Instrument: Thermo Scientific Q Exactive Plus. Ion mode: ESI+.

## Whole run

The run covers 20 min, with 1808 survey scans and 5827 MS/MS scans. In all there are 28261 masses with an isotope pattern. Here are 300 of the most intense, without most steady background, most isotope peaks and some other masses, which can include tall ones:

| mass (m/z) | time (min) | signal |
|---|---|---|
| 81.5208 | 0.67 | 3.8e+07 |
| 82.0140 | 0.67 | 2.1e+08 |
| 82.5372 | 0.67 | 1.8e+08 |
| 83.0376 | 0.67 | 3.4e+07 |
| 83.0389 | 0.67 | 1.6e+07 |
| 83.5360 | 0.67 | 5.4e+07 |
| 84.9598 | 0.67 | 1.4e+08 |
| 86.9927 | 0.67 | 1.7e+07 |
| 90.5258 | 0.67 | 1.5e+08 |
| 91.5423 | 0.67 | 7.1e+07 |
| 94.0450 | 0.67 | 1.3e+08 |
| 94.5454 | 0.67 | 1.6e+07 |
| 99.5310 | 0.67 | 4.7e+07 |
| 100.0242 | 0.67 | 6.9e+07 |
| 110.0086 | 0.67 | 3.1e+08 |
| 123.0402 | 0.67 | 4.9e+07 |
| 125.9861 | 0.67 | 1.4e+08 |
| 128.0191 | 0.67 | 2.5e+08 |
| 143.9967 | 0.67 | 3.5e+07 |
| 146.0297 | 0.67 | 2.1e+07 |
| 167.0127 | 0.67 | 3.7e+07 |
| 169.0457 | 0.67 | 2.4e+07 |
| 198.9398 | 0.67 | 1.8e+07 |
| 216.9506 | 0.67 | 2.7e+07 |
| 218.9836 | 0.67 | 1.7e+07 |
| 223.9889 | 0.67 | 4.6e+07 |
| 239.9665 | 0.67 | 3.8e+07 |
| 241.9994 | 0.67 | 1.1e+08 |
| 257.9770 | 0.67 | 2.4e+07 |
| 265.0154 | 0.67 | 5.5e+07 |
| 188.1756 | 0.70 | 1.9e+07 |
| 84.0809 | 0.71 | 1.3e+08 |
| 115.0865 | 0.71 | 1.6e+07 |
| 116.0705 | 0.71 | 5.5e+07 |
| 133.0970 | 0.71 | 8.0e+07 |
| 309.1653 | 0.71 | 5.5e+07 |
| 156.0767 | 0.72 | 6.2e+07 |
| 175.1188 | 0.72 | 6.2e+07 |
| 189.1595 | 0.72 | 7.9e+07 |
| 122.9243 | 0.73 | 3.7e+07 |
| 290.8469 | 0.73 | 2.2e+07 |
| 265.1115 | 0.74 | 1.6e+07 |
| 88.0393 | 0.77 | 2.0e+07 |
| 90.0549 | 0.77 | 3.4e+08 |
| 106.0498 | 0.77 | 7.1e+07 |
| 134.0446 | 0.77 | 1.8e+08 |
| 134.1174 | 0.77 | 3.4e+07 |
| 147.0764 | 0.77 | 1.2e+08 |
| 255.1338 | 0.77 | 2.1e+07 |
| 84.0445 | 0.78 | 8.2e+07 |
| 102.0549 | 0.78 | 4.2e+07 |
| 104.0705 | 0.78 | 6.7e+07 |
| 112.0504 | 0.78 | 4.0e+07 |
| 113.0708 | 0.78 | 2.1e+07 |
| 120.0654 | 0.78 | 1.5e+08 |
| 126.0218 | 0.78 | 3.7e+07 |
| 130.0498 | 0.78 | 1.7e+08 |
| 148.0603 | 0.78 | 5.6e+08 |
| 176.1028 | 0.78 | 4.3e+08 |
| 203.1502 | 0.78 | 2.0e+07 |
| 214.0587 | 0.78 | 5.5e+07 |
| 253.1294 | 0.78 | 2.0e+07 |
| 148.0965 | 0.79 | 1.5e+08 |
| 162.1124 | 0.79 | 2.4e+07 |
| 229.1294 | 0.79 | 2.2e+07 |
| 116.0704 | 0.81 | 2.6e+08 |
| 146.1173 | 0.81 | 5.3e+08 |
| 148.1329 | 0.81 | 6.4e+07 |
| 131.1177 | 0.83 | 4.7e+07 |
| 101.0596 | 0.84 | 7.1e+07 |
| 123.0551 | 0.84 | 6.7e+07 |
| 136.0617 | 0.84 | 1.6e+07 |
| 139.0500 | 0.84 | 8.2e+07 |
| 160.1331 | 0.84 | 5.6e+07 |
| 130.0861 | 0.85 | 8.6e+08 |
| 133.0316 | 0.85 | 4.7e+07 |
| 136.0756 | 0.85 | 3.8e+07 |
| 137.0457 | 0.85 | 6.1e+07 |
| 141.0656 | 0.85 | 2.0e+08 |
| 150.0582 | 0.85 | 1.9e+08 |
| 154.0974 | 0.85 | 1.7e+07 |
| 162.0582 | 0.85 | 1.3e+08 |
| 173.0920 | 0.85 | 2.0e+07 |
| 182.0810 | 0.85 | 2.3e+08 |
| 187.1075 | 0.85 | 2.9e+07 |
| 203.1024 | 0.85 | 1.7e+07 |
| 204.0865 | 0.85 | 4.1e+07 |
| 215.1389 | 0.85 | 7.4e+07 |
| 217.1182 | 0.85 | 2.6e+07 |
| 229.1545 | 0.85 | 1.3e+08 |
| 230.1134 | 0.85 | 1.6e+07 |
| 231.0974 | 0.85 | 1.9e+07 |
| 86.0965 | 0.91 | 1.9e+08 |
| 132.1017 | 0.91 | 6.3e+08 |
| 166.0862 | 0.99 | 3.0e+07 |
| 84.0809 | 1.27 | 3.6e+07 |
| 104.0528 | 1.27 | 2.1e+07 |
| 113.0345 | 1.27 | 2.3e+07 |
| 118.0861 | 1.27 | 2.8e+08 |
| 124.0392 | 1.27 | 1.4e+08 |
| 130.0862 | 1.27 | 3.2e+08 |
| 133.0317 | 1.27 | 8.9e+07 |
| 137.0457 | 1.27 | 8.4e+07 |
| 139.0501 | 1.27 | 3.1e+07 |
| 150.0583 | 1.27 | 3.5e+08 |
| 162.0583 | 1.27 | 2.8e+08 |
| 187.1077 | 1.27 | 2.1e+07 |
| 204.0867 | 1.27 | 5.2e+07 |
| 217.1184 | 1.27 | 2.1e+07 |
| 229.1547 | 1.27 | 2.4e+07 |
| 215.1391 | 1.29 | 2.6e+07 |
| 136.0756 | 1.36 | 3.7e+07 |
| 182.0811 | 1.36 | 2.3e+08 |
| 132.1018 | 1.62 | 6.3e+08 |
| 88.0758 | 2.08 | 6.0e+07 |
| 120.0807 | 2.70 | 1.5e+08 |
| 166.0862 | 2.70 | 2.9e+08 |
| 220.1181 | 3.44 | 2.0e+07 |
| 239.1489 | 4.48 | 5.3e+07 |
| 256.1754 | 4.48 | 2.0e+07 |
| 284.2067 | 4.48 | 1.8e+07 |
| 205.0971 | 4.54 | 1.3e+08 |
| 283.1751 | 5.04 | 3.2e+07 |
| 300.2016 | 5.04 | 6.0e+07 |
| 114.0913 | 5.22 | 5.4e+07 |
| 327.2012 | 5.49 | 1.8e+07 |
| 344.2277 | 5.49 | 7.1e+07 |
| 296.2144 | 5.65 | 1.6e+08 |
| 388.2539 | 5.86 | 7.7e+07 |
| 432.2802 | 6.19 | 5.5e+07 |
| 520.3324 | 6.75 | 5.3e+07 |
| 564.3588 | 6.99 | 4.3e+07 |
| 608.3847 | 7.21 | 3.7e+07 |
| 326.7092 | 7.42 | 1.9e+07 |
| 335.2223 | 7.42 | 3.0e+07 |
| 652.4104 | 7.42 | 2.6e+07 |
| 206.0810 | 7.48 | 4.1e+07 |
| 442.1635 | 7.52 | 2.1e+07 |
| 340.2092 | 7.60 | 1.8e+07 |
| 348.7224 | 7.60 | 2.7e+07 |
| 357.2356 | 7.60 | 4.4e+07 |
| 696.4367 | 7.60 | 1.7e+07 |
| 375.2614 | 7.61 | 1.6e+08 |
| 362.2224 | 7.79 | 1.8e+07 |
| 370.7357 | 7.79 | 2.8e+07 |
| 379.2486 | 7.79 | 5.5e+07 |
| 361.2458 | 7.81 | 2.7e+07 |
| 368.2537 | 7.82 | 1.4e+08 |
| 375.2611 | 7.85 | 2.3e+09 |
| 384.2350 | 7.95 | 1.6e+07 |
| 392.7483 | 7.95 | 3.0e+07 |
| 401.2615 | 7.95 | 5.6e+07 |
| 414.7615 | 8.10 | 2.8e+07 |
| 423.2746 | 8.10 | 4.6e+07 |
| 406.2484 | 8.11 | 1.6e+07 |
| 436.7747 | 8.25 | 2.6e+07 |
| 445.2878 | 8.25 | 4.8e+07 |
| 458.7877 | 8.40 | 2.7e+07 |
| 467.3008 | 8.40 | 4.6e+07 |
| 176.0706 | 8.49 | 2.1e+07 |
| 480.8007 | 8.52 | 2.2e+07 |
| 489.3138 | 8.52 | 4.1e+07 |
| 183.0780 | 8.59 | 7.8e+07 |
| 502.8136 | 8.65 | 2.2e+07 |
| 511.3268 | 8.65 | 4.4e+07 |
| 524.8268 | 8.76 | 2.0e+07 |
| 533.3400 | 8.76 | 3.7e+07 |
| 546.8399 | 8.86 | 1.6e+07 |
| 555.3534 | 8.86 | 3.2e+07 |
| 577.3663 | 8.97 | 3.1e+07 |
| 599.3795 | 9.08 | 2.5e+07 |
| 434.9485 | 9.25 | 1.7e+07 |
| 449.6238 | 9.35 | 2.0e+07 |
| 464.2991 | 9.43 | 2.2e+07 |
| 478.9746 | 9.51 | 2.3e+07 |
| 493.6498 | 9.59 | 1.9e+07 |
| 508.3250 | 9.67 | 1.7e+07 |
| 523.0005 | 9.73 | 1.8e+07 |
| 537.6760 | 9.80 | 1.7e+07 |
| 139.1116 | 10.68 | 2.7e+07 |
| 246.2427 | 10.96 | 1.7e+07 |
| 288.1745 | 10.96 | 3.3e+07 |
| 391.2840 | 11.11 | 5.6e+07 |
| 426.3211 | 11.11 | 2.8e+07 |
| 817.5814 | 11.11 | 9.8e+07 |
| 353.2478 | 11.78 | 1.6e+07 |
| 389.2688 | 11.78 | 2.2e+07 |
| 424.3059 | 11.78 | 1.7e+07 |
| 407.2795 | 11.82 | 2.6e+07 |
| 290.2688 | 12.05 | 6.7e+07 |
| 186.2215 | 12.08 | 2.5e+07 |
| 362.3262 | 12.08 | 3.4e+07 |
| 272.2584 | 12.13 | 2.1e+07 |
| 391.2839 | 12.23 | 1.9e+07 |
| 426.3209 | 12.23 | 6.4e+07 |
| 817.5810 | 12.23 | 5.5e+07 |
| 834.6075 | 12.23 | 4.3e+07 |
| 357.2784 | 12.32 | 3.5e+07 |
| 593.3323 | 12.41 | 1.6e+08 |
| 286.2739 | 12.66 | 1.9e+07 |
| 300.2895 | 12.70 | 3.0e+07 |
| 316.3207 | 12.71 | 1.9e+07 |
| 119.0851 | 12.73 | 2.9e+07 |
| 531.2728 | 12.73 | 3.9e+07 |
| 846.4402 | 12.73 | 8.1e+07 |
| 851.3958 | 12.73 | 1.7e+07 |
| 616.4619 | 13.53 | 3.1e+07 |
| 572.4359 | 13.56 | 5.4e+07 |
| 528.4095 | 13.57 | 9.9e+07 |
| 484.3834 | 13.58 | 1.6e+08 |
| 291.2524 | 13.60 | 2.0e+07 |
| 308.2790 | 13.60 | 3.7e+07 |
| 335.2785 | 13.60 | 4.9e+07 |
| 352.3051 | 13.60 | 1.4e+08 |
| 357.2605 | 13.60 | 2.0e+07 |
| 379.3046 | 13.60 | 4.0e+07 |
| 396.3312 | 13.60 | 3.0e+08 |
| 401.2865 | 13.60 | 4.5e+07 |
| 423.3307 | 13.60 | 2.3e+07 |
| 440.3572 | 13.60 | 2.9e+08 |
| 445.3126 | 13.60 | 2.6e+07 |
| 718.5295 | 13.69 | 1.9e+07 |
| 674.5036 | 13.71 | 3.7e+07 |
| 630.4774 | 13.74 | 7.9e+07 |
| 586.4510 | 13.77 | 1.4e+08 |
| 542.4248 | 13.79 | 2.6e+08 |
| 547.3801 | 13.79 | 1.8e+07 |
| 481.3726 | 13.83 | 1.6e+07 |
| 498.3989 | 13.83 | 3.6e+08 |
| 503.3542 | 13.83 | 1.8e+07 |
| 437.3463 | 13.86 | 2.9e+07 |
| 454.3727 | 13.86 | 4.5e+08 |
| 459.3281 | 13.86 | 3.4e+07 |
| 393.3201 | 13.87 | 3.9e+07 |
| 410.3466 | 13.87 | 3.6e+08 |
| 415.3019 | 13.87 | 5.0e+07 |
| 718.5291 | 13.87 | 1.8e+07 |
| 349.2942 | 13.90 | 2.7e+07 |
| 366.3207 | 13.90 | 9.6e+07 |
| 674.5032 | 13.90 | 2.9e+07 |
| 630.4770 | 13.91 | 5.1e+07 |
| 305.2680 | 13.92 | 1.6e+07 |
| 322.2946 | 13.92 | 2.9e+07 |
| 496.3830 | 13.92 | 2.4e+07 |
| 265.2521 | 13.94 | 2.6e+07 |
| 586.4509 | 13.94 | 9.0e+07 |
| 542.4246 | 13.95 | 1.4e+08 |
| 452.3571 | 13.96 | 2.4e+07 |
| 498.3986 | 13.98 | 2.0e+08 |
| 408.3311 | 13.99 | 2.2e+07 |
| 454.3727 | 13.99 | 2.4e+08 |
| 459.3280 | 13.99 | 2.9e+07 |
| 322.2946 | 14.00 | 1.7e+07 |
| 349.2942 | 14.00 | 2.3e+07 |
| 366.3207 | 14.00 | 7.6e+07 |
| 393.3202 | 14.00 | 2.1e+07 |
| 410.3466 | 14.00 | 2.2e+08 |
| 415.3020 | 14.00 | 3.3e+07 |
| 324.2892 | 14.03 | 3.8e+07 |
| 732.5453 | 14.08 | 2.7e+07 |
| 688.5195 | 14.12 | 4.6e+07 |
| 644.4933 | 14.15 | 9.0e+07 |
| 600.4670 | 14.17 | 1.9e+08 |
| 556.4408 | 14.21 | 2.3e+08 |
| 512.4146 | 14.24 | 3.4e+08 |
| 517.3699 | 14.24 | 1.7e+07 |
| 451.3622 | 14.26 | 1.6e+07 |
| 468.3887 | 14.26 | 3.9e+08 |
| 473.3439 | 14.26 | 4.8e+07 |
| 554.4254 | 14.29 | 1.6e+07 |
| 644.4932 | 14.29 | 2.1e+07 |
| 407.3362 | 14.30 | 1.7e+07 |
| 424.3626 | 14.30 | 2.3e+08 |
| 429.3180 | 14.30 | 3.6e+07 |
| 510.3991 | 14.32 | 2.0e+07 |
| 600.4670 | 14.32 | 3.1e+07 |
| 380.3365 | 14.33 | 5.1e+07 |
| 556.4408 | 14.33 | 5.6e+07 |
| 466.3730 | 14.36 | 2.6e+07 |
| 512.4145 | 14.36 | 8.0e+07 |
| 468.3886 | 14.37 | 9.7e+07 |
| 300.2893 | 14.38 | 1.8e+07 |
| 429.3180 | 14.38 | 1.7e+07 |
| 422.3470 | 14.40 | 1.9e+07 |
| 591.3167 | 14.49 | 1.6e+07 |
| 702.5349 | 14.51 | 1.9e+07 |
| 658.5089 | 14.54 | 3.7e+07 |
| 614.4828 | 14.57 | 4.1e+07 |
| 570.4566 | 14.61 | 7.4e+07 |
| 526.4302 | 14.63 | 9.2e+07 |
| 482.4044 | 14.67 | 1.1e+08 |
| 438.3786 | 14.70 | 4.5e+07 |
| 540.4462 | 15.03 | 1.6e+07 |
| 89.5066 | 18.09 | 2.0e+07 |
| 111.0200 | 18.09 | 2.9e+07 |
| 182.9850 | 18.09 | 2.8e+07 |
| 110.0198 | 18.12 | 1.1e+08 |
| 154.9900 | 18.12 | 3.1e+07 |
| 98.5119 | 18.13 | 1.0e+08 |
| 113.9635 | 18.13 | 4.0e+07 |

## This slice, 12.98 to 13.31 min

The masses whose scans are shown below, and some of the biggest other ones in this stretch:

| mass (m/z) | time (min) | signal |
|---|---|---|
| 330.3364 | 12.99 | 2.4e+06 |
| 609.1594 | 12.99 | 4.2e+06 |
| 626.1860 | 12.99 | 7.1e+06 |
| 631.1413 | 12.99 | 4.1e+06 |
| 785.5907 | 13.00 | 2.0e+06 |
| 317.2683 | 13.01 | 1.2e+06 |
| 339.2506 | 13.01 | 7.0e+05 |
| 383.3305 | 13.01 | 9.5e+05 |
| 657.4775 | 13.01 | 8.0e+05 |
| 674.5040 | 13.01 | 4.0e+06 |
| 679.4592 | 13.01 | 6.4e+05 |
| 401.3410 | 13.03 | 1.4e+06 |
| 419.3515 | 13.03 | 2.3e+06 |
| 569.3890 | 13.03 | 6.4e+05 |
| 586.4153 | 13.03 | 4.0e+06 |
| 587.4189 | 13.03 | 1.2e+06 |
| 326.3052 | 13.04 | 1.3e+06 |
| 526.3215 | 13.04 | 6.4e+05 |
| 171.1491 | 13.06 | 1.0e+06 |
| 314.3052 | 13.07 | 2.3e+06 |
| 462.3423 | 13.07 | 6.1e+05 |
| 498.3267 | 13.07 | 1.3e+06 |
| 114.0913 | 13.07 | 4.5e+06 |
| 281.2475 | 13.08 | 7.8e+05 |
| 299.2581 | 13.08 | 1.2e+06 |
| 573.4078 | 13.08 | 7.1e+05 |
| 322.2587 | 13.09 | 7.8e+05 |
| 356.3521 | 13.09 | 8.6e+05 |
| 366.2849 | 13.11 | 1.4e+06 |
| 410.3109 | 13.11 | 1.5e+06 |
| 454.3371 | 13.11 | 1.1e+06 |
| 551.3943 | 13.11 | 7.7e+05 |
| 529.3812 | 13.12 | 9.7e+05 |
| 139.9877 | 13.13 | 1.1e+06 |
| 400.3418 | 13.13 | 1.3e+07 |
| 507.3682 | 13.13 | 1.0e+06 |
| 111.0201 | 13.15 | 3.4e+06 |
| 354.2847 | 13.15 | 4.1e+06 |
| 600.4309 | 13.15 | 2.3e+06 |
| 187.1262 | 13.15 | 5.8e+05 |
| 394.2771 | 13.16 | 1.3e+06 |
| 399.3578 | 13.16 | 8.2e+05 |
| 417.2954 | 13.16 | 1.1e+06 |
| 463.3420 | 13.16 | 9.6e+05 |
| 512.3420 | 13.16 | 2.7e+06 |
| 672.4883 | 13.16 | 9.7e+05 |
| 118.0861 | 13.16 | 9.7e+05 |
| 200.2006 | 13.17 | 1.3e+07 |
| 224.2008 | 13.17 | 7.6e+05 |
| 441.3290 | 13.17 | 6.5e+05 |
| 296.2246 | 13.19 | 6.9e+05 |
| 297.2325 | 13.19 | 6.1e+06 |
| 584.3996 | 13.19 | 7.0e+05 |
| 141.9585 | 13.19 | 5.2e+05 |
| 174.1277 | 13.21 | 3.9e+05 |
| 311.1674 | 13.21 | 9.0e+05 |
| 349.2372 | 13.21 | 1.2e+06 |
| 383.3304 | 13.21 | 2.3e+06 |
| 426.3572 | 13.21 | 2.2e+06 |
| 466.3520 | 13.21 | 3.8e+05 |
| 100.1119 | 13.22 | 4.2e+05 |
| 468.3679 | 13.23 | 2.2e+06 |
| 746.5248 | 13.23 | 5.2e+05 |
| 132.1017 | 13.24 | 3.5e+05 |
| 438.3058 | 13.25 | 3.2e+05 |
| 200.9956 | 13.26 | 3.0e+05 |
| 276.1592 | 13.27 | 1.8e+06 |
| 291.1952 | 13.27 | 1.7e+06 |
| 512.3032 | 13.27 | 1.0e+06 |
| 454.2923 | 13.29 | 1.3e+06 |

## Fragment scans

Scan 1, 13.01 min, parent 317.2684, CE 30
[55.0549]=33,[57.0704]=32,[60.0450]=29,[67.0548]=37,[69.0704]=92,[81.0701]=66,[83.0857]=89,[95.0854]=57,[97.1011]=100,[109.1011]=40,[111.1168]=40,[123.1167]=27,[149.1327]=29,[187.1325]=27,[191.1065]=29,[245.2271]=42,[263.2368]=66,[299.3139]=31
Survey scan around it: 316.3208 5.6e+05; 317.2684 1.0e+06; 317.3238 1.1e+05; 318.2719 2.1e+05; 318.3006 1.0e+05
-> C18H37O4+; most likely C18H36O4 as [M+H]+. No structure assigned. (p = 0.95). Class: Fatty Acyls.
Annotated peaks:
m/z 55.0549 C4H7+
m/z 57.0704 C4H9+
m/z 67.0548 C5H7+
m/z 69.0704 C5H9+
m/z 81.0701 C6H9+
m/z 83.0857 C6H11+
m/z 95.0854 C7H11+
m/z 97.1011 C7H13+
m/z 109.1011 C8H13+
m/z 111.1168 C8H15+
m/z 123.1167 C9H15+
m/z 149.1327 C11H17+
m/z 187.1325 C10H19O3+
m/z 245.2271 C18H29+
m/z 263.2368 C18H31O+ (3 H2O lost)

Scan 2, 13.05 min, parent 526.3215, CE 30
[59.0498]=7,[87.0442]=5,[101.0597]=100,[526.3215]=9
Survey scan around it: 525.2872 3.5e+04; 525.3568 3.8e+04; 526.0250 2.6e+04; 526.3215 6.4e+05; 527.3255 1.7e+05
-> Tentative formulas, best first: C24H48NO11+ 0.89. If right, neutral C24H44O11, [M+NH4]+. If C24H48NO11+: fragment formulas: 101.0597 C5H9O2+, 87.0442 C4H7O2+, 59.0498 C3H7O+. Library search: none.

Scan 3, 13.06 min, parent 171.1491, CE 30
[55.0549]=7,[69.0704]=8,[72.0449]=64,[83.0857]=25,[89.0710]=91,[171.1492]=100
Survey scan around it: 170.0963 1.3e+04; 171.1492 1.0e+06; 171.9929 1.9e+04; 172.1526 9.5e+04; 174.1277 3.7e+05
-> C9H19N2O+; most likely C9H18N2O as [M+H]+. No structure assigned. (p = 0.90).
Annotated peaks:
m/z 55.0549 C4H7+
m/z 69.0704 C5H9+
m/z 72.0449 C3H6NO+ (C6H13N lost)
m/z 83.0857 C6H11+ (C3H8N2O lost)
m/z 89.0710 C3H9N2O+ (C6H10 lost)
m/z 171.1492 precursor
Candidates for C9H18N2O [M+H]+, with the chance of each:
3-Cyclohexyl-1,1-dimethylurea, CN(C)C(=O)NC1CCCCC1: 0.28
none of these: 0.72

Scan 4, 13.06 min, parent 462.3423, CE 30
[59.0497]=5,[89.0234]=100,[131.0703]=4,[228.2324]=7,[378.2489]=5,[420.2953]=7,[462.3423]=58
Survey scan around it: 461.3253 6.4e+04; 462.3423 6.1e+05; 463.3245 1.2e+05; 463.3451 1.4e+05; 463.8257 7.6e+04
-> Formula only (level 4): ion C24H48NO7+; adduct uncertain.
Annotated peaks:
m/z 59.0497 C3H7O+
m/z 89.0234 C3H5O3+
m/z 131.0703 C6H11O3+
m/z 228.2324 C14H30NO+
m/z 378.2489 C18H36NO7+ (C6H12 lost)
m/z 420.2953 C21H42NO7+ (C3H6 lost)
m/z 462.3423 precursor

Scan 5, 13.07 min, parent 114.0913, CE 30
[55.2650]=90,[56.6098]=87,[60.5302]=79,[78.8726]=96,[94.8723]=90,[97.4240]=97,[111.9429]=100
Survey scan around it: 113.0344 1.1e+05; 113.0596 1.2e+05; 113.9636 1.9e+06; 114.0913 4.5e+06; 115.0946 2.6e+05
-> Tentative composition C6H12NO+. May be an in-source fragment. Some main peaks are unassigned, so the spectrum may be mixed.

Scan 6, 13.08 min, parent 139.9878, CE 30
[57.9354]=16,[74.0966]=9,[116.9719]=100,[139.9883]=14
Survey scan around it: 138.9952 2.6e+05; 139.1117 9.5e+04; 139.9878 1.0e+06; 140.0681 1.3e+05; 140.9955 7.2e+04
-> Likely inorganic or metal-containing ion. This scan alone may not settle the call. (p = 0.78)

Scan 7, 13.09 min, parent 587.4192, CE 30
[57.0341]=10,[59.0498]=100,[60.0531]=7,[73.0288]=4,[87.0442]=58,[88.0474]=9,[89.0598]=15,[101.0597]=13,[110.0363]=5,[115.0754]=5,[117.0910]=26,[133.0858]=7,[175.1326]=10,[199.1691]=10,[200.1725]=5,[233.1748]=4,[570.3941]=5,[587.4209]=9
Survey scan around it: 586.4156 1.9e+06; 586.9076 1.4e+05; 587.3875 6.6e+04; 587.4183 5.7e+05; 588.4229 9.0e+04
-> C28H60NO11+; most likely C28H56O11 as [M+NH4]+. No structure assigned. What was isolated is the M+1 isotope of that ion. (p = 0.76)

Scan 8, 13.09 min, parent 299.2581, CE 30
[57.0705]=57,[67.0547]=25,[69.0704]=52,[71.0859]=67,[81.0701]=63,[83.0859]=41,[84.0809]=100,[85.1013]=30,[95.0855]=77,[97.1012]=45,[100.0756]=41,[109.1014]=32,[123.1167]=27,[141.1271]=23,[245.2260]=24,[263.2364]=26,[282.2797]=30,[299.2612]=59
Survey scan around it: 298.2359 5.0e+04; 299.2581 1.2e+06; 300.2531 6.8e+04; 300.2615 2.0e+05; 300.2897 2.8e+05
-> Losses from the precursor: 2 H2O to 263.2364, 3 H2O to 245.2260. Fragments with one fitting formula: 141.1271 C9H17O+, 123.1167 C9H15+, 109.1014 C8H13+, 97.1012 C7H13+, 95.0855 C7H11+, 85.1013 C6H13+, 84.0809 C5H10N+, 83.0859 C6H11+, 81.0701 C6H9+, 71.0859 C5H11+, 69.0704 C5H9+, 67.0547 C5H7+, 57.0705 C4H9+. No formula scored well. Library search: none.

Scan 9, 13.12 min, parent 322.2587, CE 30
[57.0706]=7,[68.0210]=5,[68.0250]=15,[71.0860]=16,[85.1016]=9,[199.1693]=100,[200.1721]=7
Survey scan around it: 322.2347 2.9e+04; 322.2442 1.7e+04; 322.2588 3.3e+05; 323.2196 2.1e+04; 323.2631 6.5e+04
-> C16H36NO5+; most likely C16H32O5 as [M+NH4]+. No structure assigned. Some main peaks are unassigned, so the spectrum may be mixed.

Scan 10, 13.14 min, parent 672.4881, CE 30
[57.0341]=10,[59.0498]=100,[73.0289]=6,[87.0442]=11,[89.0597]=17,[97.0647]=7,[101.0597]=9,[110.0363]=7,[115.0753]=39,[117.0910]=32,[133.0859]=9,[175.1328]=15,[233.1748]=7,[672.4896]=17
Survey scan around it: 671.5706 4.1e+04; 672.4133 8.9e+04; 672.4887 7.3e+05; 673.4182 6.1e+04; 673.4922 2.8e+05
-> C33H70NO12+; most likely C33H66O12 as [M+NH4]+. No structure assigned. (p = 0.80).
Annotated peaks:
m/z 57.0341 C3H5O+
m/z 59.0498 C3H7O+
m/z 73.0289 C3H5O2+
m/z 87.0442 C4H7O2+
m/z 89.0597 C4H9O2+
m/z 97.0647 C6H9O+
m/z 101.0597 C5H9O2+
m/z 115.0753 C6H11O2+
m/z 117.0910 C6H13O2+
m/z 175.1328 C9H19O3+
m/z 233.1748 C12H25O4+
m/z 672.4896 precursor
Candidates, with the chance of each:
CC(O)COC(C)COC(C)COC(C)COC(C)COC(C)COC(C)COC(C)COC(C)COC(C)COCC1CO1 as [M+NH4]+ (in silico): 0.11
CC(O)COC(C)COC(C)COCCN(CCOCC(C)OCC(C)OCC(C)O)CCOC(C)COC(C)COC(C)CO as [M+H]+: 0.04
none of these: 0.85

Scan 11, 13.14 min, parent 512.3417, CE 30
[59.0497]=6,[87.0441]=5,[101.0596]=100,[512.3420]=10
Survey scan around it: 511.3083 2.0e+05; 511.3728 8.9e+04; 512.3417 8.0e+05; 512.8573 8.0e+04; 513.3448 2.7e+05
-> Tentative formulas, best first: C24H50NO10+ 0.52; C28H50NO5S+ 0.10. If right, neutral C24H46O10, [M+NH4]+. If C24H50NO10+: fragments: 101.0596 C5H9O2+, 87.0441 C4H7O2+, 59.0497 C3H7O+. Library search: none.

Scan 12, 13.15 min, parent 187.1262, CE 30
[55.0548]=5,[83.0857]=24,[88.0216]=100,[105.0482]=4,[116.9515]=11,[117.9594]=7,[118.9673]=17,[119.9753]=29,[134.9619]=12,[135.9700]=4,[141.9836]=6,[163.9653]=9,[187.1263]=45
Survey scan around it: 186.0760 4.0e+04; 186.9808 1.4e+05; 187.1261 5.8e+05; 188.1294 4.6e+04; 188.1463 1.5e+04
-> Likely 3-cyclohexyl-1,1-dimethylthiourea, CN(C)C(=S)NC1CCCCC1 (C9H18N2S, [M+H]+). (p = 0.73).
Annotated peaks:
m/z 55.0548 C4H7+
m/z 83.0857 C6H11+ (*C1CCCCC1)
m/z 88.0216 C3H6NS+ (C6H13N lost)
m/z 105.0482 C3H9N2S+ (C6H10 lost)
m/z 187.1263 precursor
Candidates for C9H18N2S [M+H]+, with the chance of each:
3-cyclohexyl-1,1-dimethylthiourea, CN(C)C(=S)NC1CCCCC1: 0.73
none of these: 0.27

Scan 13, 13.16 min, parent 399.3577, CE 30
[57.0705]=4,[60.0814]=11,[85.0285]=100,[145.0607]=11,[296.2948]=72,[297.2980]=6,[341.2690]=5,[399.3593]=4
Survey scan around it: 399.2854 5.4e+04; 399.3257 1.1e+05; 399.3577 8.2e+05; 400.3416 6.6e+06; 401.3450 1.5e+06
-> [M+H]+ of C23H46N2O3; probably pendecamaine, CCCCCCCCCCCCCCCC(=O)NCCC[N+](C)(C)CC(=O)[O-] or a near isomer. (p = 0.78). Class: Carboxylic acids and derivatives.
Annotated peaks:
m/z 57.0705 C4H9+
m/z 60.0814 C3H10N+
m/z 85.0285 C4H5O2+
m/z 145.0607 C5H9N2O3+
m/z 296.2948 C19H38NO+
m/z 399.3593 precursor

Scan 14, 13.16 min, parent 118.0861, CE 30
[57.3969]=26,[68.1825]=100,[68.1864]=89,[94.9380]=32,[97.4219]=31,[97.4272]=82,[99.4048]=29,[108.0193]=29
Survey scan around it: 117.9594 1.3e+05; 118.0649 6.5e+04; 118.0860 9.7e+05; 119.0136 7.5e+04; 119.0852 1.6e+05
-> Tentative composition C5H12NO2+. Some main peaks are unassigned, so the spectrum may be mixed.

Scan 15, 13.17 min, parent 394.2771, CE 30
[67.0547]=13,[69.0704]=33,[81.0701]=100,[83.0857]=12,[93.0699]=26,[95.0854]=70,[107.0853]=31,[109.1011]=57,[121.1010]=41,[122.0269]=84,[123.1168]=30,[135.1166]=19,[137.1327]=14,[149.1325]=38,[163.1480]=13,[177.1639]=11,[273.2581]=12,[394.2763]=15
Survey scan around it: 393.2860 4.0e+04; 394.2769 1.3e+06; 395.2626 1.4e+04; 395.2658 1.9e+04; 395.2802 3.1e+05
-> Tentatively S-geranylgeranyl-cysteine, CC(C)=CCCC(C)=CCCC(C)=CCCC(C)=CCSCC(N)C(=O)O (C23H39NO2S, [M+H]+). (p = 0.59). Class: Prenol lipids.
Annotated peaks:
m/z 67.0547 C5H7+
m/z 69.0704 C5H9+
m/z 81.0701 C6H9+
m/z 83.0857 C6H11+
m/z 93.0699 C7H9+
m/z 95.0854 C7H11+
m/z 107.0853 C8H11+
m/z 109.1011 C8H13+
m/z 121.1010 C9H13+
m/z 122.0269 C3H8NO2S+
m/z 123.1168 C9H15+
m/z 135.1166 C10H15+
m/z 137.1327 C10H17+
m/z 149.1325 C11H17+
m/z 163.1480 C12H19+
m/z 177.1639 C13H21+
m/z 273.2581 C20H33+
m/z 394.2763 precursor
Candidates for C23H39NO2S [M+H]+, with the chance of each:
S-geranylgeranyl-cysteine, CC(C)=CCCC(C)=CCCC(C)=CCCC(C)=CCSCC(N)C(=O)O: 0.59
CC(C)=CCCC(C)=CCC(C=C(C)CCC=C(C)C)SCC(N)C(=O)O: 0.06
CC(C)=CCCC(C)=CCCC(C)=CCCC(C)=CCNC(CS)C(=O)O: 0.05
CC(C)=CCCC(C)=CCCC(C)=CCCC(C)=CCOC(=O)C(N)CS: 0.03
none of these: 0.27

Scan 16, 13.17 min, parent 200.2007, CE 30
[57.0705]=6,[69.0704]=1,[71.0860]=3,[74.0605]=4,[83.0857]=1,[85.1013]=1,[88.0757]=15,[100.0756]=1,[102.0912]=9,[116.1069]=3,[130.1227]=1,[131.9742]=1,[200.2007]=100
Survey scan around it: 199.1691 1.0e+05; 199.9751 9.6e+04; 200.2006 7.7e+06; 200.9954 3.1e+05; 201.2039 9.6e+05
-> [M+H]+ of C12H25NO; probably Dodecanamide, CCCCCCCCCCCC(N)=O or a near isomer. (p = 0.80). Class: Fatty Acyls.
Annotated peaks:
m/z 57.0705 C4H9+
m/z 69.0704 C5H9+
m/z 71.0860 C5H11+
m/z 74.0605 C3H8NO+
m/z 83.0857 C6H11+
m/z 85.1013 C6H13+
m/z 88.0757 C4H10NO+
m/z 100.0756 C5H10NO+
m/z 102.0912 C5H12NO+ (C7H14 lost)
m/z 116.1069 C6H14NO+ (C6H12 lost)
m/z 130.1227 C7H16NO+ (C5H10 lost)
m/z 200.2007 precursor

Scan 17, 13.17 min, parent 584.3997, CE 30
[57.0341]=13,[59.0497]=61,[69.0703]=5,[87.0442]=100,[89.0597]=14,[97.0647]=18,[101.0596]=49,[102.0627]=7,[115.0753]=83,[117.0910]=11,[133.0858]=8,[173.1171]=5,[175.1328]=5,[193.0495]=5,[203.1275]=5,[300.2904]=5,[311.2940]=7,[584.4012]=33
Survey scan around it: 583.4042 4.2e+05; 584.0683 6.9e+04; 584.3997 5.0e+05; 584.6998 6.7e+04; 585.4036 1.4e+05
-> Tentative composition C28H58NO11+. This spectrum alone may not be enough to confirm it. (p = 0.68).
Annotated peaks:
m/z 57.0341 C3H5O+
m/z 59.0497 C3H7O+
m/z 69.0703 C5H9+
m/z 87.0442 C4H7O2+
m/z 89.0597 C4H9O2+
m/z 97.0647 C6H9O+
m/z 101.0596 C5H9O2+
m/z 115.0753 C6H11O2+
m/z 117.0910 C6H13O2+
m/z 173.1171 C9H17O3+
m/z 175.1328 C9H19O3+
m/z 193.0495 C10H9O4+
m/z 203.1275 C10H19O4+
m/z 300.2904 C18H38NO2+
m/z 311.2940 C20H39O2+
m/z 584.4012 precursor

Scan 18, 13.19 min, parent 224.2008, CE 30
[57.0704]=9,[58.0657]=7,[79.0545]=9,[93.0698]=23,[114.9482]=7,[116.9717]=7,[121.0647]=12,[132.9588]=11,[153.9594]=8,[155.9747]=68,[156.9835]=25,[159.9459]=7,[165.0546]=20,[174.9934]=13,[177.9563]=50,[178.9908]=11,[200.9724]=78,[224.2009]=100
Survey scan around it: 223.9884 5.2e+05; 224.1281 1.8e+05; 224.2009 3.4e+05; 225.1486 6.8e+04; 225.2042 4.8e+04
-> Ion formula C14H26NO+; adduct and structure open. Some main peaks are unassigned, so the spectrum may be mixed. The spectrum may be mixed.

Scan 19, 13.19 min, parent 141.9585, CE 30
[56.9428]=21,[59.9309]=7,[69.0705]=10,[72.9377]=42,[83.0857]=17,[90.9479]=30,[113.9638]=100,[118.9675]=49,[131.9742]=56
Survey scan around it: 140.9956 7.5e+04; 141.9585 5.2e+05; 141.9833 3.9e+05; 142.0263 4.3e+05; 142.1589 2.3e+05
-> Likely inorganic or metal-containing ion. (p = 0.80) The spectrum may be mixed.

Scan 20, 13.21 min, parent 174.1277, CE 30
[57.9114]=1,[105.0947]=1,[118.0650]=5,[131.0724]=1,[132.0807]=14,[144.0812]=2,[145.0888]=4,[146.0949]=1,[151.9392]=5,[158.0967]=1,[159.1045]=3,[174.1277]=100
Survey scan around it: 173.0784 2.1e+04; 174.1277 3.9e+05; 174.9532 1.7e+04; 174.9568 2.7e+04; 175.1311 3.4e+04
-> [M+H]+ of C12H15N; probably 2,2,4-Trimethyl-1,2-dihydroquinoline, CC1=CC(C)(C)Nc2ccccc21 or a near isomer. (p = 0.84). Class: Quinolines and derivatives.
Annotated peaks:
m/z 118.0650 C8H8N+ (C4H8 lost)
m/z 132.0807 C9H10N+ (C3H6 lost)
m/z 144.0812 C10H10N+ (C2H6 lost)
m/z 145.0888 C10H11N+•
m/z 158.0967 C11H12N+ (CH4 lost)
m/z 159.1045 C11H13N+•
m/z 174.1277 precursor
Candidates for C12H15N [M+H]+, with the chance of each:
2,2,4-Trimethyl-1,2-dihydroquinoline, CC1=CC(C)(C)Nc2ccccc21: 0.44
none of these: 0.56

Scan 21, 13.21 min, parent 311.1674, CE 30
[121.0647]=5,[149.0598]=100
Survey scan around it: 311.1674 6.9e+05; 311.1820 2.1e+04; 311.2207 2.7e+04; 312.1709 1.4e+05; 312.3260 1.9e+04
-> Tentative formulas, best first: C17H27O3S+ 0.77. If right, neutral C17H26O3S, [M+H]+. If C17H27O3S+: fragment formulas: 149.0598 C9H9O2+, 121.0647 C8H9O+. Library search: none.

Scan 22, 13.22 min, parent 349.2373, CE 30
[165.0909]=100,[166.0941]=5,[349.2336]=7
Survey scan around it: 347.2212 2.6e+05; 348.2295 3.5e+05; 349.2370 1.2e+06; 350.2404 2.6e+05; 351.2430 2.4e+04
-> Tentatively 7'-Carboxy-alpha-chromanol, Cc1c(C)c2c(c(C)c1O)CCC(C)(CCCC(C)CCC(=O)O)O2 (C21H32O4, [M+H]+). (p = 0.68).
Annotated peaks:
m/z 165.0909 C10H13O2+
m/z 349.2336 precursor
Candidates for C21H32O4 [M+H]+, with the chance of each:
7'-Carboxy-alpha-chromanol, Cc1c(C)c2c(c(C)c1O)CCC(C)(CCCC(C)CCC(=O)O)O2: 0.68
none of these: 0.32

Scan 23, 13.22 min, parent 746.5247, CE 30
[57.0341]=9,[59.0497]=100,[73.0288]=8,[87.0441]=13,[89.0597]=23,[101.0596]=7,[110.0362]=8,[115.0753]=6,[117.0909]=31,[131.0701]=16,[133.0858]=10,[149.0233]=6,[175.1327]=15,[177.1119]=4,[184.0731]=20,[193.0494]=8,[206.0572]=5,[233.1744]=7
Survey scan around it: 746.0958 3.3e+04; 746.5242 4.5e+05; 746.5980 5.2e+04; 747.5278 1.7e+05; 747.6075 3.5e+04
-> Tentative composition C36H76NO14+. This spectrum alone may not be enough to confirm it. (p = 0.59).
Annotated peaks:
m/z 57.0341 C3H5O+
m/z 59.0497 C3H7O+
m/z 73.0288 C3H5O2+
m/z 87.0441 C4H7O2+
m/z 89.0597 C4H9O2+
m/z 101.0596 C5H9O2+
m/z 115.0753 C6H11O2+
m/z 117.0909 C6H13O2+
m/z 131.0701 C6H11O3+
m/z 149.0233 C8H5O3+
m/z 175.1327 C9H19O3+
m/z 177.1119 C8H17O4+
m/z 193.0494 C10H9O4+
m/z 233.1744 C12H25O4+
Candidates for C36H72O14 [M+NH4]+, with the chance of each:
CCCCCCCCCCCCOCCOCCOCCOCCOCCOCCOCCOCCOCCOCCOCCOCC(=O)O: 0.11
CCCCCCCCOCCOCCOCCOCCOCCOCCOCCOCCOCCOCCOCCOCC(=O)OC(C)(C)C: 0.10
none of these: 0.79

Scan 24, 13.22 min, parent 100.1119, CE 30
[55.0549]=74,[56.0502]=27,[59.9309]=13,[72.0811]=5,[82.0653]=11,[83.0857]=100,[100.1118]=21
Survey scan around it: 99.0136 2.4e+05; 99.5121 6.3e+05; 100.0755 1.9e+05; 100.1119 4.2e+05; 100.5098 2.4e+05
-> C6H14N+; most likely C6H13N as [M+H]+. No structure assigned. (p = 0.87) The spectrum may be mixed.
Annotated peaks:
m/z 55.0549 C4H7+ (C2H7N lost)
m/z 56.0502 C3H6N+ (C3H8 lost)
m/z 72.0811 C4H10N+ (C2H4 lost)
m/z 83.0857 C6H11+ (NH3 lost)
m/z 100.1118 precursor
Candidates for C6H13N [M+H]+, with the chance of each:
Cyclohexylamine, NC1CCCCC1: 0.21
CC1CCCCN1: 0.05
none of these: 0.74

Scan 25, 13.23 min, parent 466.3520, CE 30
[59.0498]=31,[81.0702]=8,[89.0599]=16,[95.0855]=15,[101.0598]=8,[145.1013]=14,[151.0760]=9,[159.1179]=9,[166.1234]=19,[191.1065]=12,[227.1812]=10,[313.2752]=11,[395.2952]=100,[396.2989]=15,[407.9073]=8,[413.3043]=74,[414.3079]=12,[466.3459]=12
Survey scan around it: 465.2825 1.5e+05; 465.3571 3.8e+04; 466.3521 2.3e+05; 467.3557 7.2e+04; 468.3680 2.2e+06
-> Tentative composition C27H48NO5+. (p = 0.80).
Annotated peaks:
m/z 59.0498 C3H7O+
m/z 81.0702 C6H9+
m/z 95.0855 C7H11+
m/z 101.0598 C5H9O2+
m/z 145.1013 C11H13+
m/z 151.0760 C9H11O2+
m/z 166.1234 C10H16NO+
m/z 191.1065 C12H15O2+
m/z 313.2752 C22H35N+•
m/z 395.2952 C27H39O2+
m/z 413.3043 C27H41O3+ (2 H2O + NH3 lost)
Candidates for C27H44O5 [M+NH4]+, with the chance of each:
C=CCC(CC(C)C1CCC2C3C(O)CC4CC(O)CCC4(C)C3CC(O)C12C)C(=O)O: 0.06
CC(=CCCC(C)C1CCC2C3C(O)CC4CC(O)CCC4(C)C3CC(O)C12C)C(=O)O: 0.06
C=CCC1C(O)C2C(CC(O)C3(C)C(C(C)CCC(=O)O)CCC23)C2(C)CCC(O)CC12: 0.06
CC(CCCC(C)(C)O)C1CCC2C(=CC3OOCC4=C3CC(O)CC4O)CCCC21C: 0.03
none of these: 0.79

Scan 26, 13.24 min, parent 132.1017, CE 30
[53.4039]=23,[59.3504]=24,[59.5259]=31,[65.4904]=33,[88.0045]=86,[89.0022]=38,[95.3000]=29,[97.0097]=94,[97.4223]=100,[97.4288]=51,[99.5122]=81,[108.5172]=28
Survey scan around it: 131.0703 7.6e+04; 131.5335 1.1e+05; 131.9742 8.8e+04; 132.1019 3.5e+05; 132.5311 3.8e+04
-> Ion formula C6H14NO2+; adduct and structure open. Some main peaks are unassigned, so the spectrum may be mixed.

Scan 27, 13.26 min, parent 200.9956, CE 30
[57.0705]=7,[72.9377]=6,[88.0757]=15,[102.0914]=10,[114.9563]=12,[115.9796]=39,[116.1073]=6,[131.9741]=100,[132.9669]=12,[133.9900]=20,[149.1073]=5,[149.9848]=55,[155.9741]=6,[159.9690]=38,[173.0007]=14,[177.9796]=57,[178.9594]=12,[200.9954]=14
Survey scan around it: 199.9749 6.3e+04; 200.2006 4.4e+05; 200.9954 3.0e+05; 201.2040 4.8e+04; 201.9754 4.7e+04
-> Probably not a sample metabolite as such: iron adduct ion, FeC5H9N2O3+. (p = 0.93)

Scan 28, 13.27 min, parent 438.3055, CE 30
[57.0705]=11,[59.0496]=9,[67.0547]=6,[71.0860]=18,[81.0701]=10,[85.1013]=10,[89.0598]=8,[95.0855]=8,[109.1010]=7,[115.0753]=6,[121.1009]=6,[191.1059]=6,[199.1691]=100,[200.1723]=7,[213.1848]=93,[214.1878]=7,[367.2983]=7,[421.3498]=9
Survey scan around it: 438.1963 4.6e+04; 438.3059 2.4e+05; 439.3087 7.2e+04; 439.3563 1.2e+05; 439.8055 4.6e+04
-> Tentative composition C21H44NO8+. (p = 0.69).
Annotated peaks:
m/z 57.0705 C4H9+
m/z 59.0496 C3H7O+
m/z 67.0547 C5H7+
m/z 71.0860 C5H11+
m/z 81.0701 C6H9+
m/z 85.1013 C6H13+
m/z 89.0598 C4H9O2+
m/z 95.0855 C7H11+
m/z 109.1010 C8H13+
m/z 115.0753 C6H11O2+
m/z 121.1009 C9H13+
m/z 191.1059 C12H15O2+
m/z 199.1691 C12H23O2+
m/z 213.1848 C13H25O2+

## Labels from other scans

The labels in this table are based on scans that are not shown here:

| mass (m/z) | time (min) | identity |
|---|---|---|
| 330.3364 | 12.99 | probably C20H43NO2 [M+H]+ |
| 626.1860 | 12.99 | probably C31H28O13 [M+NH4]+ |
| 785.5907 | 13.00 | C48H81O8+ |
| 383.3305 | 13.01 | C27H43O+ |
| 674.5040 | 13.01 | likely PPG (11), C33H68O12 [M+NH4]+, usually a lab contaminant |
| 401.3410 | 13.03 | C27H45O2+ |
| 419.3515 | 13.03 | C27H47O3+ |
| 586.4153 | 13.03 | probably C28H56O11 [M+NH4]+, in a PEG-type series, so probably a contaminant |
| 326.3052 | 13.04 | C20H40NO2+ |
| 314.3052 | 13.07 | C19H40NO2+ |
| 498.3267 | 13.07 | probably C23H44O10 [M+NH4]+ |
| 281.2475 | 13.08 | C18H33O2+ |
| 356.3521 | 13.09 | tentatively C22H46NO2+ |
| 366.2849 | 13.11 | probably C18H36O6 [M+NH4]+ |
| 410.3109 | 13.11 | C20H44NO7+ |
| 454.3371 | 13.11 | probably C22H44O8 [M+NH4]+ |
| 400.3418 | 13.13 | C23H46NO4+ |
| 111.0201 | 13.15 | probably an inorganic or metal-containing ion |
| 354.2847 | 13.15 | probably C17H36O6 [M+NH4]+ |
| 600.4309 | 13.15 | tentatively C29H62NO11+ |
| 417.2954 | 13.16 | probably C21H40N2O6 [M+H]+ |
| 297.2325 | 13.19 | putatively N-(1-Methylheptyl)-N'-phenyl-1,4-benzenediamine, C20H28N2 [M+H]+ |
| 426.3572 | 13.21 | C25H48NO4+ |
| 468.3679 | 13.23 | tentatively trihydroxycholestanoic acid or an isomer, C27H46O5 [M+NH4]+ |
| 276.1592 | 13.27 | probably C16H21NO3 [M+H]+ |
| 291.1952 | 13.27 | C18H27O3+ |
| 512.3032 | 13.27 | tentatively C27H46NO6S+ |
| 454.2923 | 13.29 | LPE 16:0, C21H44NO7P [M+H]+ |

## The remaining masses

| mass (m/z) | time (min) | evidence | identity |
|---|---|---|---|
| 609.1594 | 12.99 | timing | probably [M+H]+ of the molecule that gives 626.1860 (C31H28O13) |
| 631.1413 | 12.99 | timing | probably [M+Na]+ of the molecule that gives 626.1860 (C31H28O13) |
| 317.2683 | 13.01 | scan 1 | probably C18H36O4 [M+H]+ |
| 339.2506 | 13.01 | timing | probably [M+Na]+ of the molecule that gives 317.2683 (C18H36O4) |
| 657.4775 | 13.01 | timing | probably [M+H]+ of the molecule that gives 674.5040 (likely PPG (11)), usually a lab contaminant |
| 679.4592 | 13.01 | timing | probably [M+Na]+ of the molecule that gives 674.5040 (likely PPG (11)), usually a lab contaminant |
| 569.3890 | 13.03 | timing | probably [M+H]+ of the molecule that gives 586.4153 (C28H56O11), in a PEG-type series, so probably a contaminant |
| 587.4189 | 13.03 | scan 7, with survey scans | probably an isotope peak of 586.4153 |
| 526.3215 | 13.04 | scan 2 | unassigned |
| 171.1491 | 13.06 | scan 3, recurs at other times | probably C9H18N2O [M+H]+ (perhaps background, or a peak's tail) |
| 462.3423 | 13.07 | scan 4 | C24H48NO7+ |
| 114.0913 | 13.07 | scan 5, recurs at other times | tentatively C6H12NO+ (the spectrum may be mixed) (perhaps background, or a peak's tail) |
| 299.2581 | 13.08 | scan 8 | unassigned |
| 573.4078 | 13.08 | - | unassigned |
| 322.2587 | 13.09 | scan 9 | probably C16H32O5 [M+NH4]+ (the spectrum may be mixed) |
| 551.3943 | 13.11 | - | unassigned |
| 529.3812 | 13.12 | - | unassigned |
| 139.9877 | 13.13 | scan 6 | probably an inorganic or metal-containing ion |
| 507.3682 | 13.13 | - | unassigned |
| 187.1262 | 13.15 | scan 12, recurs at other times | likely 3-cyclohexyl-1,1-dimethylthiourea, C9H18N2S [M+H]+ (perhaps background, or a peak's tail) |
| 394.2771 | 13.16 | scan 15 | tentatively S-geranylgeranyl-cysteine, C23H39NO2S [M+H]+ |
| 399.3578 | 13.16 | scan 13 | likely pendecamaine or an isomer, C23H46N2O3 [M+H]+, usually a lab contaminant |
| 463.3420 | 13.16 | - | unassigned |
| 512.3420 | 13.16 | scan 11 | unassigned |
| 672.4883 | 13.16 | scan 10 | probably C33H66O12 [M+NH4]+ |
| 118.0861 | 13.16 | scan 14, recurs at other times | tentatively C5H12NO2+ (the spectrum may be mixed) (perhaps background, or a peak's tail) |
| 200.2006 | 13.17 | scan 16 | likely Dodecanamide or an isomer, C12H25NO [M+H]+, usually a lab contaminant |
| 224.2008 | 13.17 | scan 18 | probably C14H26NO+ (the spectrum may be mixed) |
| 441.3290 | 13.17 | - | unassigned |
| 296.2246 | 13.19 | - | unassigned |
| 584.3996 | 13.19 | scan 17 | tentatively C28H58NO11+ |
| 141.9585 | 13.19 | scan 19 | probably an inorganic or metal-containing ion |
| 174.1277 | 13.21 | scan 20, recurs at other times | likely 2,2,4-Trimethyl-1,2-dihydroquinoline or an isomer, C12H15N [M+H]+, usually a lab contaminant (perhaps background, or a peak's tail) |
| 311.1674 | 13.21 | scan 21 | unassigned |
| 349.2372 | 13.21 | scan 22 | tentatively 7'-Carboxy-alpha-chromanol, C21H32O4 [M+H]+ |
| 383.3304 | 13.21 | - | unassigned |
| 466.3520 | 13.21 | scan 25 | tentatively C27H48NO5+ |
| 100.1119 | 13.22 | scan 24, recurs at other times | probably C6H13N [M+H]+ (the spectrum may be mixed) (perhaps background, or a peak's tail) |
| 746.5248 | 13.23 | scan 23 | tentatively C36H76NO14+ |
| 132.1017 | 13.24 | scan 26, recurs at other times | probably C6H14NO2+ (the spectrum may be mixed) (perhaps background, or a peak's tail) |
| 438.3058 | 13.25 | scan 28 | tentatively C21H44NO8+ |
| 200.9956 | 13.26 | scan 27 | probably an iron adduct ion |

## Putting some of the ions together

- At 12.99 min, 3 masses probably come from one molecule, C31H28O13: 626.1860 [M+NH4]+, 609.1594 [M+H]+ and 631.1413 [M+Na]+.
- At 13.01 min, 3 masses probably come from one molecule, likely PPG (11) (C33H68O12), usually a lab contaminant: 674.5040 [M+NH4]+, 657.4775 [M+H]+ and 679.4592 [M+Na]+.
- At 13.01 min, 2 masses probably come from one molecule, C18H36O4: 317.2683 [M+H]+ and 339.2506 [M+Na]+.
- At 13.03 min, 2 masses probably come from one molecule, C28H56O11, in a PEG-type series, so probably a contaminant: 586.4153 [M+NH4]+ and 569.3890 [M+H]+.